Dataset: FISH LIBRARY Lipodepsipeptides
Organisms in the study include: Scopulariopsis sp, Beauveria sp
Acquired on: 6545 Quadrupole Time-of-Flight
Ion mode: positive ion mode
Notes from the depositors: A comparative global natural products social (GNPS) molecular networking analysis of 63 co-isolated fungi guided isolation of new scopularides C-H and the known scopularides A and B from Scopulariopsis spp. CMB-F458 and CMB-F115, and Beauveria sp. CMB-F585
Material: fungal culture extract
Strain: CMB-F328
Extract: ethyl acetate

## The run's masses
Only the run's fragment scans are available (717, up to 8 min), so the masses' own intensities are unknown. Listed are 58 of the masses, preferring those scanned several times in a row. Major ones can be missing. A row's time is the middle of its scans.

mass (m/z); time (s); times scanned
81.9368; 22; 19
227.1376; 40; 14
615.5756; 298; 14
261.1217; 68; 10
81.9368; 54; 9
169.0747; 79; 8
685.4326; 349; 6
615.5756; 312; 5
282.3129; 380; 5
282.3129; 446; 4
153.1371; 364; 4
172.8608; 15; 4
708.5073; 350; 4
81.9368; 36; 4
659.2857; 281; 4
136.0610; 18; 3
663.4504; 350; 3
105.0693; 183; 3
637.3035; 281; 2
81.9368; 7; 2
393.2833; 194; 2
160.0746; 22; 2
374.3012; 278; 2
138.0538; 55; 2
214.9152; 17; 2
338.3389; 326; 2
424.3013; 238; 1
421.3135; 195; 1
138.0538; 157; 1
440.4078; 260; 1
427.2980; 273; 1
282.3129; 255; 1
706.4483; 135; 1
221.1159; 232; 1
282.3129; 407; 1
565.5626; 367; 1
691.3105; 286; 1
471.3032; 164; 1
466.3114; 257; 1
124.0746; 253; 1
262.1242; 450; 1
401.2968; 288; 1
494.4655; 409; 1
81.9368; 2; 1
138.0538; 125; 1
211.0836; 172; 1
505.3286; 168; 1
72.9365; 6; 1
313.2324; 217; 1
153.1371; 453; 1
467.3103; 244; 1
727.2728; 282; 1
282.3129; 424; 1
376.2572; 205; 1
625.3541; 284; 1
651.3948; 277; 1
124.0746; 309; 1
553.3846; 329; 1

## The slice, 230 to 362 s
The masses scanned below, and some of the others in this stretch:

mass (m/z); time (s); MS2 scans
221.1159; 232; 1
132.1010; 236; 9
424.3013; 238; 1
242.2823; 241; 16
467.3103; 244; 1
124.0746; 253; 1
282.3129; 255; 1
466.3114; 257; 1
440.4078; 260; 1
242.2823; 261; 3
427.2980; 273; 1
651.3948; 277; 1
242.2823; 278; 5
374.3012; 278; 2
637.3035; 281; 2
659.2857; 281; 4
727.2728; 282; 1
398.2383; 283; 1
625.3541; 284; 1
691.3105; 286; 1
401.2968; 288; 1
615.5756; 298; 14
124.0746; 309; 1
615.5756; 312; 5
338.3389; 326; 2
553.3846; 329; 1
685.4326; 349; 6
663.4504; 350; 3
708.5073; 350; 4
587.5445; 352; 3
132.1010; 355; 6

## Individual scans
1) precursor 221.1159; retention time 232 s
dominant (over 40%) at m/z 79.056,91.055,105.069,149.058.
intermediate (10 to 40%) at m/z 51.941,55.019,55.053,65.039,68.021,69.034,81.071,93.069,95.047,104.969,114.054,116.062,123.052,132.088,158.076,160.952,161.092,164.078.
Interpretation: Fragment formulas: 149.058 C9H9O2+, 105.069 C8H9+. Ion formula C13H17O3+; adduct and structure open.

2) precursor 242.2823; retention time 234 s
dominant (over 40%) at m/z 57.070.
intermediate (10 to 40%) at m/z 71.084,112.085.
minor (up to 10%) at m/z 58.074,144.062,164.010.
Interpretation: Assigned product ions: 71.084 C5H11+, 57.070 C4H9+. Ion formula C16H36N+; adduct and structure open. Class: Organonitrogen compounds.

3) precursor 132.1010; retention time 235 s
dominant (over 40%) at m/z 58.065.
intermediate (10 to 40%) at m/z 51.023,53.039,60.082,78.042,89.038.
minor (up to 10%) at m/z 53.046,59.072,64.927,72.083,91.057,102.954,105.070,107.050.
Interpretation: Assigned ions: 58.065 C3H8N+, 53.039 C4H5+, 51.023 C4H3+. Ion formula C6H14NO2+; adduct and structure open.
Candidates, with the chance of each:
- Alanine betaine, CC(C(=O)[O-])[N+](C)(C)C as [M+H]+ (0.27)
- (2-methoxy-2-oxoethyl)-trimethylazanium, COC(=O)C[N+](C)(C)C as [M]+ (0.06)
- Beta-alanine betaine, C[N+](C)(C)CCC(=O)[O-] as [M+H]+ (0.05)
- (3-hydroxy-2-oxopropyl)-trimethylazanium, C[N+](C)(C)CC(=O)CO as [M]+ (0.03)
- none of these (0.59)

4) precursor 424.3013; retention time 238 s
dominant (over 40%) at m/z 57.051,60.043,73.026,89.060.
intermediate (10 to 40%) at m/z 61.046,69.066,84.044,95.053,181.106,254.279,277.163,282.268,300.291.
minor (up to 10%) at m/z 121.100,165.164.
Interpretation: Small ions: 165.164 C12H21+, 89.060 C4H9O2+, 73.026 C3H5O2+, 60.043 C2H6NO+. Often a marker: 89.060 (polyethylene glycol unit); isomers are possible.

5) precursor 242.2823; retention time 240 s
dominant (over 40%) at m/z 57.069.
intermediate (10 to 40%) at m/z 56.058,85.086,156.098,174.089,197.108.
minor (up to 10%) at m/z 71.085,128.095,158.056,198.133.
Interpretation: Assigned product ions: 71.085 C5H11+, 57.069 C4H9+. Ion formula C16H36N+; adduct and structure open. Class: Organonitrogen compounds.

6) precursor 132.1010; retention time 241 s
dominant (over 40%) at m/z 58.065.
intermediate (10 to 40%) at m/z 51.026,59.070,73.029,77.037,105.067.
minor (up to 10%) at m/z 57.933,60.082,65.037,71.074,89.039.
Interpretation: Fragments: 73.029 C3H5O2+, 60.082 C3H10N+, 58.065 C3H8N+. Ion formula C6H14NO2+; adduct and structure open.
Candidates, with the chance of each:
- (2-hydroxy-3-oxopropyl)-trimethylazanium, C[N+](C)(C)CC(O)C=O as [M]+ (0.04)
- acetyloxymethyl(trimethyl)azanium, CC(=O)OC[N+](C)(C)C as [M]+ (0.04)
- Beta-alanine betaine, C[N+](C)(C)CCC(=O)[O-] as [M]+ (0.04)
- none of these (0.88)

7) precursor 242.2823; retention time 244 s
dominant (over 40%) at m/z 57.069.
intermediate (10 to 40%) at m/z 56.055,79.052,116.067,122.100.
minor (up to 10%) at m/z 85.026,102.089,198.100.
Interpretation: Ion formula C16H36N+; adduct and structure open. Class: Organonitrogen compounds.

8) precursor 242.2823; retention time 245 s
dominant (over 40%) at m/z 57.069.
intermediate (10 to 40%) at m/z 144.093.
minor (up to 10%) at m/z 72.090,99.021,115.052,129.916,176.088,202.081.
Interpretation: Ion formula C16H36N+; adduct and structure open. Class: Organonitrogen compounds.

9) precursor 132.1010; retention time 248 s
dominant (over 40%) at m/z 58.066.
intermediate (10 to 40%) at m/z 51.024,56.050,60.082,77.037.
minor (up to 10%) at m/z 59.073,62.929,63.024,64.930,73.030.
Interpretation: Fragment formulas: 73.030 C3H5O2+, 63.024 C5H3+, 60.082 C3H10N+, 58.066 C3H8N+, 56.050 C3H6N+, 51.024 C4H3+. Ion formula C6H14NO2+; adduct and structure open.
Candidates, with the chance of each:
- Beta-alanine betaine, C[N+](C)(C)CCC(=O)[O-] as [M]+ (0.26)
- Alanine betaine, CC(C(=O)[O-])[N+](C)(C)C as [M+H]+ (0.06)
- (3-hydroxy-2-oxopropyl)-trimethylazanium, C[N+](C)(C)CC(=O)CO as [M]+ (0.06)
- (2-methoxy-2-oxoethyl)-trimethylazanium, COC(=O)C[N+](C)(C)C as [M]+ (0.04)
- none of these (0.58)

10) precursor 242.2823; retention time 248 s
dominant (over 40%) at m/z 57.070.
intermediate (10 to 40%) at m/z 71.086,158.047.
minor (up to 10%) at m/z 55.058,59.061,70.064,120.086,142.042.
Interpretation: Peaks explained: 71.086 C5H11+, 57.070 C4H9+. Ion formula C16H36N+; adduct and structure open. Class: Organonitrogen compounds.

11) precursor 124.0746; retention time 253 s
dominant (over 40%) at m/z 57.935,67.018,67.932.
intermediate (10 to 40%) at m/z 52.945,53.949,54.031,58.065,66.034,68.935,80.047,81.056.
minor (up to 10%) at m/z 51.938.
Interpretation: Fragment formulas: 80.047 C5H6N+, 67.018 C4H3O+, 66.034 C4H4N+, 58.065 C3H8N+. Best ion formula, uncertain: C7H10NO+. Some main peaks are unassigned, so the spectrum may be mixed.

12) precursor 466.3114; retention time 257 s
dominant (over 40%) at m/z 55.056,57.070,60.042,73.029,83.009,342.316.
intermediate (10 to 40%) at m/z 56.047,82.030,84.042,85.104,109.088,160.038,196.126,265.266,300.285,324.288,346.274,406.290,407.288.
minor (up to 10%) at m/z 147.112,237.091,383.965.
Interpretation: Losses from the precursor: C2H4O2 to 406.290. Small ions: 82.030 C4H4NO+, 73.029 C3H5O2+, 60.042 C2H6NO+, 57.070 C4H9+, 55.056 C4H7+.

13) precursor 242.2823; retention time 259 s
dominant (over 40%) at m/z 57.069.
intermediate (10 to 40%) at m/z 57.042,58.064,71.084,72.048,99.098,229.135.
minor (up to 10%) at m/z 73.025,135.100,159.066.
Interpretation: Assigned product ions: 71.084 C5H11+, 58.064 C3H8N+, 57.069 C4H9+. Ion formula C16H36N+; adduct and structure open.

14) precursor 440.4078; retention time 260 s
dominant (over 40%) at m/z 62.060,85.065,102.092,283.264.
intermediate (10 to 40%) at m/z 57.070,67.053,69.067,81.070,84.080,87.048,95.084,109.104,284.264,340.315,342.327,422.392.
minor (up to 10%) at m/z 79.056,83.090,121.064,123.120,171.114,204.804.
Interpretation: Peaks explained: 283.264 C18H35O2+, 102.092 C5H12NO+, 62.060 C2H8NO+. C27H54NO3+; most likely C27H53NO3 as [M+H]+. No structure assigned.

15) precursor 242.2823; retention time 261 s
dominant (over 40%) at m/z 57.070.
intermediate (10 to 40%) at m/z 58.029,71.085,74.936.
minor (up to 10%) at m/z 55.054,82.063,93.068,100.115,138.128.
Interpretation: Fragments: 71.085 C5H11+, 57.070 C4H9+. Ion formula C16H36N+; adduct and structure open. Class: Organonitrogen compounds.

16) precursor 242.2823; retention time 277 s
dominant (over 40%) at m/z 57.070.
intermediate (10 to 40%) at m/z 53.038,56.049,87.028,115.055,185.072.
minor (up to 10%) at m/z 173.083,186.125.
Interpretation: Ion formula C16H36N+; adduct and structure open. Class: Organonitrogen compounds.

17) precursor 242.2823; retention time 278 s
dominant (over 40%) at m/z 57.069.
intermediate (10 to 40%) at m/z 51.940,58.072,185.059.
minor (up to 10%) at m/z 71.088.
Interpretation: Ion formula C16H36N+; adduct and structure open. Class: Organonitrogen compounds.

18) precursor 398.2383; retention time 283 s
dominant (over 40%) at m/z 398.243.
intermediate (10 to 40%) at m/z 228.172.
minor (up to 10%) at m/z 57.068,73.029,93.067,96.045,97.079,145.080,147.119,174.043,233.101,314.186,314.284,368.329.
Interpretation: Small ions: 73.029 C3H5O2+, 57.068 C4H9+.

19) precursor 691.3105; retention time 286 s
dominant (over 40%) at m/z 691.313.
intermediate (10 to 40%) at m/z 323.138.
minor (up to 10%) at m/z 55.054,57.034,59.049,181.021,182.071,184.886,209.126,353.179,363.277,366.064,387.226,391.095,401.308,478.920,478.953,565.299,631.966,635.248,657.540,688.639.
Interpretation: Losses from the precursor: C4H8 to 635.248. Small ions: 59.049 C3H7O+, 57.034 C3H5O+, 55.054 C4H7+.

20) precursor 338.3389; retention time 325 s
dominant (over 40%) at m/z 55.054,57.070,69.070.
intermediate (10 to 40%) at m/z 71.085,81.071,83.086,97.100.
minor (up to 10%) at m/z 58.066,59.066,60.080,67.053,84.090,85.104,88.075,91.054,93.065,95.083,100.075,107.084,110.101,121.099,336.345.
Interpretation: Assigned ions: 69.070 C5H9+, 55.054 C4H7+. Ion formula C22H44NO+; adduct and structure open.

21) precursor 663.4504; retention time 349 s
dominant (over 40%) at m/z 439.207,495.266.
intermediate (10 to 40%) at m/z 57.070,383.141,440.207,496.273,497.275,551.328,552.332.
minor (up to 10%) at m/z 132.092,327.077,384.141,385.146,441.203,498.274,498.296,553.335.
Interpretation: Likely Tris(2,4-di-tert-butylphenyl)phosphate, CC(C)(C)c1ccc(OP(=O)(Oc2ccc(C(C)(C)C)cc2C(C)(C)C)Oc2ccc(C(C)(C)C)cc2C(C)(C)C)c(C(C)(C)C)c1 (C42H63O4P, [M+H]+). Class: Organic phosphoric acids and derivatives.
Candidates for C42H63O4P [M+H]+, with the chance of each:
- Tris(2,4-di-tert-butylphenyl)phosphate, CC(C)(C)c1ccc(OP(=O)(Oc2ccc(C(C)(C)C)cc2C(C)(C)C)Oc2ccc(C(C)(C)C)cc2C(C)(C)C)c(C(C)(C)C)c1 (0.82)
- none of these (0.18)

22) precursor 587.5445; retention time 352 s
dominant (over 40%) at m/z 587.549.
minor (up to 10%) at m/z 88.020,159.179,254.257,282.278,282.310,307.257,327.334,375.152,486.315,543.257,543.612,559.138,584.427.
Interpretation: [M+Na]+ of C36H72N2O2; a weak lead is N-[2-(hexadecanoylamino)ethyl]octadecanamide, CCCCCCCCCCCCCCCCCC(=O)NCCNC(=O)CCCCCCCCCCCCCCC or something close to it. This ion alone may not settle the call.

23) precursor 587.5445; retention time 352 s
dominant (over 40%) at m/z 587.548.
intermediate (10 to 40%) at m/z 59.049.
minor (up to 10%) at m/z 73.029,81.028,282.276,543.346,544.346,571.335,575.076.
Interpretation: Ion formula C36H72N2NaO2+; adduct and structure open. This ion alone may not settle the call.

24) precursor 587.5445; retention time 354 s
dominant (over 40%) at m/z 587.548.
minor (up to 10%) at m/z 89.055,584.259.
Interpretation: Best ion formula, uncertain: C36H72N2NaO2+. This ion alone may not settle the call.

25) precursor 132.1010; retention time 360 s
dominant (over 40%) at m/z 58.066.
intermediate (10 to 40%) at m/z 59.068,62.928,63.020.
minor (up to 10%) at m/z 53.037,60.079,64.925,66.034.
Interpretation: Ion formula C6H14NO2+; adduct and structure open. This scan alone may not settle the call.
Candidates, with the chance of each:
- Beta-alanine betaine, C[N+](C)(C)CCC(=O)[O-] as [M]+ (0.23)
- Alanine betaine, CC(C(=O)[O-])[N+](C)(C)C as [M+H]+ (0.06)
- (3-hydroxy-2-oxopropyl)-trimethylazanium, C[N+](C)(C)CC(=O)CO as [M]+ (0.05)
- (2-methoxy-2-oxoethyl)-trimethylazanium, COC(=O)C[N+](C)(C)C as [M]+ (0.04)
- none of these (0.62)

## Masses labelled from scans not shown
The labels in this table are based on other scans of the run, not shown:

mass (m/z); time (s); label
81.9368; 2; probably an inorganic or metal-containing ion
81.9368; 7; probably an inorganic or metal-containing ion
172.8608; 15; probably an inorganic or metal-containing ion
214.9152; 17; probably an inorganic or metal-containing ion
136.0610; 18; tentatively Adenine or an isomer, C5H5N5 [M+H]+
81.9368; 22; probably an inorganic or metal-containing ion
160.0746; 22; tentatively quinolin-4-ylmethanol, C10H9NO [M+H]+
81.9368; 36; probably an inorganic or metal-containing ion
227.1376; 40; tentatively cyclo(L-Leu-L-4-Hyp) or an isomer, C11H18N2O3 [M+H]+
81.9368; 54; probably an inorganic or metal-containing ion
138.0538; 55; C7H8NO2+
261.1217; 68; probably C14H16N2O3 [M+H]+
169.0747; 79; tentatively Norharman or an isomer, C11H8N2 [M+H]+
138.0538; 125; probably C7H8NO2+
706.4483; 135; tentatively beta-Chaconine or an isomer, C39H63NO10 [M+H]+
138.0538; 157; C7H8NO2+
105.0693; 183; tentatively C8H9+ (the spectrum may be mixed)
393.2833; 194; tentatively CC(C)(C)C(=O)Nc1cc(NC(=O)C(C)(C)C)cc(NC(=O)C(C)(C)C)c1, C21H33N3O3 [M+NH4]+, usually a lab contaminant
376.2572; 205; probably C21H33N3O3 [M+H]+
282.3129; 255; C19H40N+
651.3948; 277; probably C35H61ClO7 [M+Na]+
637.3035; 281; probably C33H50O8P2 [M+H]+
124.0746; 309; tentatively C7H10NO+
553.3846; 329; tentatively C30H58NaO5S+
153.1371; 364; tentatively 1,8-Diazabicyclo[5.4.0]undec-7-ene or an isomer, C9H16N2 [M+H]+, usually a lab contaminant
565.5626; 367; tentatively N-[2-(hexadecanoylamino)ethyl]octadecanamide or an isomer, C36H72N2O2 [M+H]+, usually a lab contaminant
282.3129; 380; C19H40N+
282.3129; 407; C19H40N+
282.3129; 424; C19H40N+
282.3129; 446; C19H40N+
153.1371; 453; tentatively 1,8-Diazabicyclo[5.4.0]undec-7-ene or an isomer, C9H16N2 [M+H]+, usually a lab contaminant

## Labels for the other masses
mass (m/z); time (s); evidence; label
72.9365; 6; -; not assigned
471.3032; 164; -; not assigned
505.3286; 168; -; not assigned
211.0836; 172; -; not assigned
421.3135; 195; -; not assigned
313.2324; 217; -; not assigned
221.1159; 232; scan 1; C13H17O3+
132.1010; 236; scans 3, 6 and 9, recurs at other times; C6H14NO2+ (perhaps background, or a peak's tail)
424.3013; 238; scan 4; not assigned
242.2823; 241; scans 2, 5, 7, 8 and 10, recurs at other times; C16H36N+ (perhaps background, or a peak's tail)
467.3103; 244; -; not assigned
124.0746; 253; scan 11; tentatively C7H10NO+ (the spectrum may be mixed)
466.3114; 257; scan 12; not assigned
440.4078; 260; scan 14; probably C27H53NO3 [M+H]+
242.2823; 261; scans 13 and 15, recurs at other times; C16H36N+ (perhaps background, or a peak's tail)
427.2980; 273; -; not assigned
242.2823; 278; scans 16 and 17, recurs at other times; C16H36N+ (perhaps background, or a peak's tail)
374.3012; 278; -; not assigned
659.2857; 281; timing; probably [M+Na]+ of the molecule that gives 637.3035 (C33H50O8P2)
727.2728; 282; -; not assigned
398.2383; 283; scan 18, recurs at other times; not assigned (perhaps background, or a peak's tail)
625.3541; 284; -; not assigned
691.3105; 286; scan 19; not assigned
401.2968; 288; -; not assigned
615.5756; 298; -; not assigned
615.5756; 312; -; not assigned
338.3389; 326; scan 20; C22H44NO+
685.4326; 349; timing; probably [M+Na]+ of the molecule that gives 663.4504 (likely Tris(2,4-di-tert-butylphenyl)phosphate), usually a lab contaminant
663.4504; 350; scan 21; likely Tris(2,4-di-tert-butylphenyl)phosphate, C42H63O4P [M+H]+, usually a lab contaminant
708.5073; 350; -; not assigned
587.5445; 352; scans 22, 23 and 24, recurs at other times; tentatively N-[2-(hexadecanoylamino)ethyl]octadecanamide or an isomer, C36H72N2O2 [M+Na]+, usually a lab contaminant (perhaps background, or a peak's tail)
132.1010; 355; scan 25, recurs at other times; probably C6H14NO2+ (perhaps background, or a peak's tail)
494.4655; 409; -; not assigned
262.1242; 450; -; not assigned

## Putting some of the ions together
- At 281 s, 2 masses probably come from one molecule, C33H50O8P2: 637.3035 [M+H]+ and 659.2857 [M+Na]+.
- At 350 s, 2 masses probably come from one molecule, likely Tris(2,4-di-tert-butylphenyl)phosphate (C42H63O4P), usually a lab contaminant: 663.4504 [M+H]+ and 685.4326 [M+Na]+.